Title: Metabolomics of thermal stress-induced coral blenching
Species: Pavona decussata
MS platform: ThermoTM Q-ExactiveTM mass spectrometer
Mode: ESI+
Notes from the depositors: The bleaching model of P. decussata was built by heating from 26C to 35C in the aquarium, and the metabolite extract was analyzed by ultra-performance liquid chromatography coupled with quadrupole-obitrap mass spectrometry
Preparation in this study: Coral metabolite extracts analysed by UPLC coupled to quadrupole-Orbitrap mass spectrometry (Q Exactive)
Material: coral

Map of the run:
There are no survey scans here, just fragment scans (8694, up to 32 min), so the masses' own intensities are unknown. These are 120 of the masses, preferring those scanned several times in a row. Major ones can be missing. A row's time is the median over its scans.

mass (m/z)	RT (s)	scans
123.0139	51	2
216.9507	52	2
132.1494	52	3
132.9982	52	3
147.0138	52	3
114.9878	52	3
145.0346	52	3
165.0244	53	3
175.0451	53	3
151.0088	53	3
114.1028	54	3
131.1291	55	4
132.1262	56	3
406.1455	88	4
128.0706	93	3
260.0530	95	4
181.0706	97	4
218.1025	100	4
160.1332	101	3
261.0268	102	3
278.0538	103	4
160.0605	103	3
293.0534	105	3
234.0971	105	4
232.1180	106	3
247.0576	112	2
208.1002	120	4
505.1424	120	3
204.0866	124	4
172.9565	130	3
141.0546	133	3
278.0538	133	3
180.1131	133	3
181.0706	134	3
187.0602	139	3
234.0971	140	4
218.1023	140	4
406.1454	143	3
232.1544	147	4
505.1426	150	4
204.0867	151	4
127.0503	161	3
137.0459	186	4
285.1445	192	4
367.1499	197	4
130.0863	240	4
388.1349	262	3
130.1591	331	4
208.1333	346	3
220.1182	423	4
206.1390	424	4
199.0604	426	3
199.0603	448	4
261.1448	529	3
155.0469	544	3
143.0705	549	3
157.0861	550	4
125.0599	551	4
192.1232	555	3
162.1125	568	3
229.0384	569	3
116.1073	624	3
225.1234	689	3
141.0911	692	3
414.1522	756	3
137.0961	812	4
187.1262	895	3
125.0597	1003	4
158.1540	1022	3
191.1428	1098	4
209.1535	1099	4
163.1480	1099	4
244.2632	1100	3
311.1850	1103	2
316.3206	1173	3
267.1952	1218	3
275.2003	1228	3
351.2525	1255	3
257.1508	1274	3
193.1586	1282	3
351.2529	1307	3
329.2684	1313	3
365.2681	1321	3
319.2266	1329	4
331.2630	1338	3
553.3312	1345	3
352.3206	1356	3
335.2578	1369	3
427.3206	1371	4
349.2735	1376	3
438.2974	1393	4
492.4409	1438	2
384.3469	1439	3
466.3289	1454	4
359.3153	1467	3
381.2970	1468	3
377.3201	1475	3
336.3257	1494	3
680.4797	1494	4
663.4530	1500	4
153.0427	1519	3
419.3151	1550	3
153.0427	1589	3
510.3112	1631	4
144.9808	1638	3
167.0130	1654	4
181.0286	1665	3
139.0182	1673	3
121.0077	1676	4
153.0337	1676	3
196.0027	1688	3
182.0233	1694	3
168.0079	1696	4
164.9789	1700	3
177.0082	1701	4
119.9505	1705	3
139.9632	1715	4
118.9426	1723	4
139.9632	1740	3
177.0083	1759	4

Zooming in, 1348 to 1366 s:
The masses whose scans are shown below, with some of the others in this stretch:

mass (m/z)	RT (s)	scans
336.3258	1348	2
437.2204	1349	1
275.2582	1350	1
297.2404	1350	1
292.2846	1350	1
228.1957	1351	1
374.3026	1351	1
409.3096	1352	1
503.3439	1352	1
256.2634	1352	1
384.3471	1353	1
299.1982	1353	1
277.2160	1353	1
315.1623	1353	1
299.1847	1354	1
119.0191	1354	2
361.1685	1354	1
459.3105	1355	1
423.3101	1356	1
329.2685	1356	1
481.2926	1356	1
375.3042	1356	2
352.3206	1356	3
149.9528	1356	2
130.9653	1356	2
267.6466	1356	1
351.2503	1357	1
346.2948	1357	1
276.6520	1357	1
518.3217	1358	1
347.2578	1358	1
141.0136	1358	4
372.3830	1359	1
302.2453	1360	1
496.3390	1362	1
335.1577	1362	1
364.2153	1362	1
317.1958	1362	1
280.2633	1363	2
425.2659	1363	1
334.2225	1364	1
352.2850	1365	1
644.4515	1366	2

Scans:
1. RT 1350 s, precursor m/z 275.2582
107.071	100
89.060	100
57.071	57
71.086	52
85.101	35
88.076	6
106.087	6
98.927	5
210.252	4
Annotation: [M+H]+ of C16H34O3; probably 2-(2-dodecoxyethoxy)ethanol, CCCCCCCCCCCCOCCOCCO or a near isomer. (p = 0.76). Class: Organooxygen compounds.
Peaks:
- 107.071 C4H11O3+
- 85.101 C6H13+
- 71.086 C5H11+
- 57.071 C4H9+

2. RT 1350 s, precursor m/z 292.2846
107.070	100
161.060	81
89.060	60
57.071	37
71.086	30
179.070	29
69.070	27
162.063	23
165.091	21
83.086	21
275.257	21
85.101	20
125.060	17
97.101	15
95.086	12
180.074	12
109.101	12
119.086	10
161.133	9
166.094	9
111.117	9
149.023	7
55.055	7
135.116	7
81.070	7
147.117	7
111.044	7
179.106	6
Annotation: Appears at about the same time as scan 1, and the two masses fit one molecule, C16H34O3, as [M+H]+ there and [M+NH4]+ here. So this ion is probably C16H38NO3+.
Peaks:
- 135.116 C10H15+
- 111.117 C8H15+
- 109.101 C8H13+
- 107.070 C4H11O3+
- 97.101 C7H13+
- 95.086 C7H11+
- 85.101 C6H13+
- 83.086 C6H11+
- 81.070 C6H9+
- 71.086 C5H11+
- 69.070 C5H9+
- 57.071 C4H9+
- 55.055 C4H7+
Candidates for C16H34O3 [M+NH4]+, with the chance of each:
- 2-(2-dodecoxyethoxy)ethanol, CCCCCCCCCCCCOCCOCCO 0.40
- 2-[2-(9-methylundecoxy)ethoxy]ethanol, CCC(C)CCCCCCCCOCCOCCO 0.04
- something else 0.56

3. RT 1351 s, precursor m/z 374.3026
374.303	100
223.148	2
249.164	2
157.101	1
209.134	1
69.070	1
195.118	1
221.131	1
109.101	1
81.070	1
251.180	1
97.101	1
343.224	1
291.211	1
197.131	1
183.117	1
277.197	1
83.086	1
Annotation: Ion formula probably C22H41NNaO2+. Another ion of the same compound would help confirm this.

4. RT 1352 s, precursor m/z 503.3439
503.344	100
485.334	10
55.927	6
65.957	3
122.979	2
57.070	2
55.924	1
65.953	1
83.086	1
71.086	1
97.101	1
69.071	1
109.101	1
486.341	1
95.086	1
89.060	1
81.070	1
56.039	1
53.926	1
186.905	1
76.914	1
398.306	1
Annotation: Neutral losses: H2O to 485.334. Small ions: 109.101 C8H13+, 97.101 C7H13+, 95.086 C7H11+, 89.060 C4H9O2+, 83.086 C6H11+, 81.070 C6H9+, 71.086 C5H11+, 69.071 C5H9+, 57.070 C4H9+.

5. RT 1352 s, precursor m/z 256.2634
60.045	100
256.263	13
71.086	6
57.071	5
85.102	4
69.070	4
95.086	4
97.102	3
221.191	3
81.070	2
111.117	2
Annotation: C16H34NO+; most likely C16H33NO as [M+H]+. No structure assigned. (p = 0.72).
Peaks:
- 256.263 precursor
- 85.102 C6H13+
- 71.086 C5H11+
- 69.070 C5H9+
- 60.045 C2H6NO+
- 57.071 C4H9+

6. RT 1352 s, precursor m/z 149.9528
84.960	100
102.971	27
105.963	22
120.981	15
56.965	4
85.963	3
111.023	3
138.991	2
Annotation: Likely inorganic or metal-containing ion. (p = 0.80)

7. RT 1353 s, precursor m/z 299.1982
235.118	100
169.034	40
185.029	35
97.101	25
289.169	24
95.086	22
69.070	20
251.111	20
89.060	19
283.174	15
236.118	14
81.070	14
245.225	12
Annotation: Composition C18H28NaO2+; not identified further. Another ion of the same compound would help confirm this.

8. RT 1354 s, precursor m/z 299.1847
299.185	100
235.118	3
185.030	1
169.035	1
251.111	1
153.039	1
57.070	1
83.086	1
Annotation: Small ions: 83.086 C6H11+, 57.070 C4H9+.

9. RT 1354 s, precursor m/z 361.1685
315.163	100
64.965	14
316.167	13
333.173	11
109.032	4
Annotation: Neutral losses: CH2O2 to 315.163. Ranked ion formulas (unconfirmed): C20H26ClN2O2+ 0.17; C17H29O6S+ 0.12.

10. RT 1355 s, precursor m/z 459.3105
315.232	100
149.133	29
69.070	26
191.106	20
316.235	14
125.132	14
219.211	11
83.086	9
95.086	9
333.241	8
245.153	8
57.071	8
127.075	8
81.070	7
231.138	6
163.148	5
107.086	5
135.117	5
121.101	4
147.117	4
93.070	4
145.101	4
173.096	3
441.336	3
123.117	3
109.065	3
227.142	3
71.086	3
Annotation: Composition C28H43O5+; not identified further. (p = 0.98).
Peaks:
- 315.232 C21H31O2+
- 245.153 C16H21O2+
- 231.138 C15H19O2+
- 219.211 C16H27+
- 191.106 C12H15O2+
- 163.148 C12H19+
- 149.133 C11H17+
- 147.117 C11H15+
- 135.117 C10H15+
- 127.075 C7H11O2+
- 125.132 C9H17+
- 121.101 C9H13+
- 107.086 C8H11+
- 95.086 C7H11+
- 83.086 C6H11+
- 81.070 C6H9+
- 69.070 C5H9+
- 57.071 C4H9+

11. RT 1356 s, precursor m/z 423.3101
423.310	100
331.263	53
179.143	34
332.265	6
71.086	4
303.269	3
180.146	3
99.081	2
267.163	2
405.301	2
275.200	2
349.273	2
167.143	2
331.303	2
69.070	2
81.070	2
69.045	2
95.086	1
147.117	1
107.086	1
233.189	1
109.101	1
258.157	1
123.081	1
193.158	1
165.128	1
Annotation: Composition C25H43O5+; not identified further. (p = 0.98).
Peaks:
- 423.310 precursor
- 405.301 C25H41O4+
- 331.263 C22H35O2+
- 303.269 C21H35O+
- 275.200 C18H27O2+
- 179.143 C12H19O+
- 99.081 C6H11O+
- 71.086 C5H11+

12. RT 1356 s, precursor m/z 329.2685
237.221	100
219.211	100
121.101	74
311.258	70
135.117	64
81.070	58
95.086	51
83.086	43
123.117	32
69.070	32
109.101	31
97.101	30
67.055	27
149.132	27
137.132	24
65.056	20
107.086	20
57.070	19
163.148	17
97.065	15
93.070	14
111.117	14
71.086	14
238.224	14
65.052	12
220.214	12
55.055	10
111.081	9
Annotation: Likely the lipid MG 16:1 (C19H36O4, [M+H]+). (p = 0.75).
Peaks:
- 311.258 C19H35O3+
- 237.221 C16H29O+
- 219.211 C16H27+
- 163.148 C12H19+
- 149.132 C11H17+
- 137.132 C10H17+
- 135.117 C10H15+
- 123.117 C9H15+
- 121.101 C9H13+
- 111.117 C8H15+
- 111.081 C7H11O+
- 109.101 C8H13+
- 107.086 C8H11+
- 97.101 C7H13+
- 97.065 C6H9O+
- 95.086 C7H11+
- 93.070 C7H9+
- 83.086 C6H11+
- 81.070 C6H9+
- 71.086 C5H11+
- 69.070 C5H9+
- 67.055 C5H7+
- 57.070 C4H9+
- 55.055 C4H7+

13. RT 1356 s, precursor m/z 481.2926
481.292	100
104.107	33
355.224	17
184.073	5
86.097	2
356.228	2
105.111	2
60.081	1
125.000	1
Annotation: Composition C28H42NaO5+; not identified further. Another ion of the same compound would help confirm this.

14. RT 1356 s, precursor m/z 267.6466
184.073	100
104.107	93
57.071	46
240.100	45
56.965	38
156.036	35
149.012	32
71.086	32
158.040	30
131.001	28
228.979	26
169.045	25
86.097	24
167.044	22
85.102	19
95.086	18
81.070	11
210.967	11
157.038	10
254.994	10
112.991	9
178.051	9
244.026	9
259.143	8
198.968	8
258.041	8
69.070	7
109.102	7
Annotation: Small ions: 57.071 C4H9+.

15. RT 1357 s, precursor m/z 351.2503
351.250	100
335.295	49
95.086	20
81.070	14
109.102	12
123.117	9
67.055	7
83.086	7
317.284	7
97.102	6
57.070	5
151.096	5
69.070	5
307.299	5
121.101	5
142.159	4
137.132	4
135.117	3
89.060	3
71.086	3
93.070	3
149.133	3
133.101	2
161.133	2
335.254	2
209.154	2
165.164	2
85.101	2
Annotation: Elutes with scan 12, and together they fit one molecule, C19H36O4, as [M+H]+ there and [M+Na]+ here. That would make the ion C19H36NaO4+.
Peaks:
- 351.250 precursor
- 209.154 C13H21O2+
- 165.164 C12H21+
- 161.133 C12H17+
- 151.096 C6H15O4+
- 149.133 C11H17+
- 137.132 C10H17+
- 135.117 C10H15+
- 133.101 C10H13+
- 123.117 C9H15+
- 121.101 C9H13+
- 109.102 C8H13+
- 97.102 C7H13+
- 95.086 C7H11+
- 93.070 C7H9+
- 85.101 C6H13+
- 83.086 C6H11+
- 81.070 C6H9+
- 71.086 C5H11+
- 69.070 C5H9+
- 67.055 C5H7+
- 57.070 C4H9+

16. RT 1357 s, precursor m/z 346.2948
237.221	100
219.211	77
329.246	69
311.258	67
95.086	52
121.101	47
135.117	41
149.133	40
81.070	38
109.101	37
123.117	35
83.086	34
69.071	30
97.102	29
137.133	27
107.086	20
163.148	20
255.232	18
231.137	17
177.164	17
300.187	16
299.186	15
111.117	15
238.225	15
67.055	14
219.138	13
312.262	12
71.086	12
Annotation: Appears at about the same time as scan 12, and the two masses fit one molecule, C19H36O4, as [M+H]+ there and [M+NH4]+ here. That would make the ion C19H40NO4+.
Peaks:
- 311.258 C19H35O3+
- 255.232 C16H31O2+
- 237.221 C16H29O+
- 219.211 C16H27+
- 177.164 C13H21+
- 163.148 C12H19+
- 149.133 C11H17+
- 137.133 C10H17+
- 135.117 C10H15+
- 123.117 C9H15+
- 121.101 C9H13+
- 111.117 C8H15+
- 109.101 C8H13+
- 107.086 C8H11+
- 97.102 C7H13+
- 95.086 C7H11+
- 83.086 C6H11+
- 81.070 C6H9+
- 71.086 C5H11+
- 69.071 C5H9+
- 67.055 C5H7+

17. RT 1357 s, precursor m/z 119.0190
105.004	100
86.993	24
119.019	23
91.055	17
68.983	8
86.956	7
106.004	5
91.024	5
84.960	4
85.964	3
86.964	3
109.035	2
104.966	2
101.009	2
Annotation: Likely magnesium adduct ion: MgC2H7O4+. (p = 0.97)

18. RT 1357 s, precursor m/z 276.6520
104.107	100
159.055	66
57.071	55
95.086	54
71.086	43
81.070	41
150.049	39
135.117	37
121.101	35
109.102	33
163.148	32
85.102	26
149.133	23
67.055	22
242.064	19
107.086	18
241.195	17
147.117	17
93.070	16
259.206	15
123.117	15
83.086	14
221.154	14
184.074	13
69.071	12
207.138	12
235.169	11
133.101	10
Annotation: Small ions: 71.086 C5H11+, 69.071 C5H9+, 67.055 C5H7+, 57.071 C4H9+.

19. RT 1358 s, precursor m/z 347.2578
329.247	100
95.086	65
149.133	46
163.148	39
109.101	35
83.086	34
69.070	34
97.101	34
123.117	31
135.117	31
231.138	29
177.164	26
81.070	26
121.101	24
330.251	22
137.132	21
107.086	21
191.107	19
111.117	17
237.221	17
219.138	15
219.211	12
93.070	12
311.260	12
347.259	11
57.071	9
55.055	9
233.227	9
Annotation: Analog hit: FA 20:3 | [M+H-H2O]+ | delta +58.0055 | +C2H2O2. Ion formula C22H35O3+. The formula is firmer than the structure.
Peaks:
- 347.259 precursor
- 329.247 C22H33O2+
- 231.138 C15H19O2+
- 219.138 C14H19O2+
- 191.107 C12H15O2+
- 177.164 C13H21+
- 163.148 C12H19+
- 149.133 C11H17+
- 137.132 C10H17+
- 135.117 C10H15+
- 123.117 C9H15+
- 121.101 C9H13+
- 109.101 C8H13+
- 107.086 C8H11+
- 97.101 C7H13+
- 95.086 C7H11+
- 93.070 C7H9+
- 83.086 C6H11+
- 81.070 C6H9+
- 69.070 C5H9+
- 57.071 C4H9+
- 55.055 C4H7+

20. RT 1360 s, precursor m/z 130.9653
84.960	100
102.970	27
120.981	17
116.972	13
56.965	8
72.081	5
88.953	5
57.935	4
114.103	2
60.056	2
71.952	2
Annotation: Likely inorganic or metal-containing ion. (p = 0.80)

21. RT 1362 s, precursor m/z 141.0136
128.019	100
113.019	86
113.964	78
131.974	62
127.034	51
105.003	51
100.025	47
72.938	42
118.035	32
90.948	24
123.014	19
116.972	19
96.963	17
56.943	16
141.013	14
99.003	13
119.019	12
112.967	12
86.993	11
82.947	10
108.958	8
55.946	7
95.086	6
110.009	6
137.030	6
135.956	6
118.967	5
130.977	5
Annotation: Neutral losses: CO to 113.019, C2H2O to 99.003.

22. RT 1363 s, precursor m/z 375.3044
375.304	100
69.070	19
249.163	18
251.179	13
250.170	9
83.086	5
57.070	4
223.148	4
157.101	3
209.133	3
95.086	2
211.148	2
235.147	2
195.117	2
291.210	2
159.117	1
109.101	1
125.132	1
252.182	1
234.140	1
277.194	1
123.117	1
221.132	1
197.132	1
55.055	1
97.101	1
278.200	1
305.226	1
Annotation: Composition C28H39+; not identified further. (p = 1.00).
Peaks:
- 375.304 precursor
- 291.210 C22H27+
- 249.163 C19H21+
- 223.148 C17H19+
- 221.132 C17H17+
- 211.148 C16H19+
- 209.133 C16H17+
- 197.132 C15H17+
- 195.117 C15H15+
- 159.117 C12H15+
- 157.101 C12H13+
- 125.132 C9H17+
- 123.117 C9H15+
- 109.101 C8H13+
- 97.101 C7H13+
- 95.086 C7H11+
- 83.086 C6H11+
- 69.070 C5H9+
- 57.070 C4H9+
- 55.055 C4H7+

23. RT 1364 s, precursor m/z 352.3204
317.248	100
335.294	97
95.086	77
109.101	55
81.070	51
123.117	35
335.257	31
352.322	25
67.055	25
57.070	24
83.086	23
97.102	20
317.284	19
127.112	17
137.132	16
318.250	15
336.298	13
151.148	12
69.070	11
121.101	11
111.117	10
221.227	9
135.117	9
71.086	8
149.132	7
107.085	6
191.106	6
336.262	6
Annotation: Composition C22H42NO2+; not identified further. (p = 0.98).
Peaks:
- 352.322 precursor
- 335.294 C22H39O2+
- 317.284 C22H37O+
- 221.227 C16H29+
- 151.148 C11H19+
- 149.132 C11H17+
- 137.132 C10H17+
- 135.117 C10H15+
- 127.112 C8H15O+
- 123.117 C9H15+
- 121.101 C9H13+
- 111.117 C8H15+
- 109.101 C8H13+
- 107.085 C8H11+
- 97.102 C7H13+
- 95.086 C7H11+
- 83.086 C6H11+
- 81.070 C6H9+
- 71.086 C5H11+
- 69.070 C5H9+
- 67.055 C5H7+
- 57.070 C4H9+

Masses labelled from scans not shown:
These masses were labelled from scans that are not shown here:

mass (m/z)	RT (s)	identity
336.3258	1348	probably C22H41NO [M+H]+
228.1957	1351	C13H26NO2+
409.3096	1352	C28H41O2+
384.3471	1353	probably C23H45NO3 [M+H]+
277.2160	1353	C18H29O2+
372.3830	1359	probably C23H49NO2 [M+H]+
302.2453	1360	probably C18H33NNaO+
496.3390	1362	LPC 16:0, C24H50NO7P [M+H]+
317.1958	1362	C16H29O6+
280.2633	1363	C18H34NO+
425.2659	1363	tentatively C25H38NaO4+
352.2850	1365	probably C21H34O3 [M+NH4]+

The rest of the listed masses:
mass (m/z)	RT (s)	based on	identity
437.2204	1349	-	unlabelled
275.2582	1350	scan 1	likely 2-(2-dodecoxyethoxy)ethanol or an isomer, C16H34O3 [M+H]+, usually a lab contaminant
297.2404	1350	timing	probably [M+Na]+ of the molecule that gives 275.2582 (likely 2-(2-dodecoxyethoxy)ethanol or an isomer), usually a lab contaminant
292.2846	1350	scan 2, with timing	probably [M+NH4]+ of the molecule that gives 275.2582 (likely 2-(2-dodecoxyethoxy)ethanol or an isomer), usually a lab contaminant
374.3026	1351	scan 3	tentatively C22H41NNaO2+
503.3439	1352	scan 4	unlabelled
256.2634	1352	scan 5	probably C16H33NO [M+H]+
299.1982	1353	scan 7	probably C18H28NaO2+
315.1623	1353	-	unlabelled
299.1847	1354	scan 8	unlabelled
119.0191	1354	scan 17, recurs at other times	probably a magnesium adduct ion (perhaps background, or a peak's tail)
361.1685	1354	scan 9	unlabelled
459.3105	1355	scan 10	C28H43O5+
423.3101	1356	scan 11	C25H43O5+
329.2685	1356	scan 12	likely MG 16:1, C19H36O4 [M+H]+
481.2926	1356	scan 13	probably C28H42NaO5+
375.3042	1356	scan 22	C28H39+
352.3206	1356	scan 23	C22H42NO2+
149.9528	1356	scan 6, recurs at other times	probably an inorganic or metal-containing ion (perhaps background, or a peak's tail)
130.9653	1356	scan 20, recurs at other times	probably an inorganic or metal-containing ion (perhaps background, or a peak's tail)
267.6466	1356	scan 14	unlabelled
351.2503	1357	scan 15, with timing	probably [M+Na]+ of the molecule that gives 329.2685 (likely MG 16:1)
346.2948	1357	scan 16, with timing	probably [M+NH4]+ of the molecule that gives 329.2685 (likely MG 16:1)
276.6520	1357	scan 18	unlabelled
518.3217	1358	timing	probably [M+Na]+ of the molecule that gives 496.3390 (LPC 16:0)
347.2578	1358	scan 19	C22H35O3+
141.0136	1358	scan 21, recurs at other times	unlabelled (perhaps background, or a peak's tail)
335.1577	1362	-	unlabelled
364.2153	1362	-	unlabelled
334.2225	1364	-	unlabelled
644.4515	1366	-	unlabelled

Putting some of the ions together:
- At 1350 s, 3 masses probably come from one molecule, likely 2-(2-dodecoxyethoxy)ethanol or an isomer (C16H34O3), usually a lab contaminant: 275.2582 [M+H]+, 297.2404 [M+Na]+ and 292.2846 [M+NH4]+.
- At 1356 s, 3 masses probably come from one molecule, likely MG 16:1 (C19H36O4): 329.2685 [M+H]+, 351.2503 [M+Na]+ and 346.2948 [M+NH4]+.
- At 1362 s, 2 masses probably come from one molecule, LPC 16:0 (C24H50NO7P): 496.3390 [M+H]+ and 518.3217 [M+Na]+.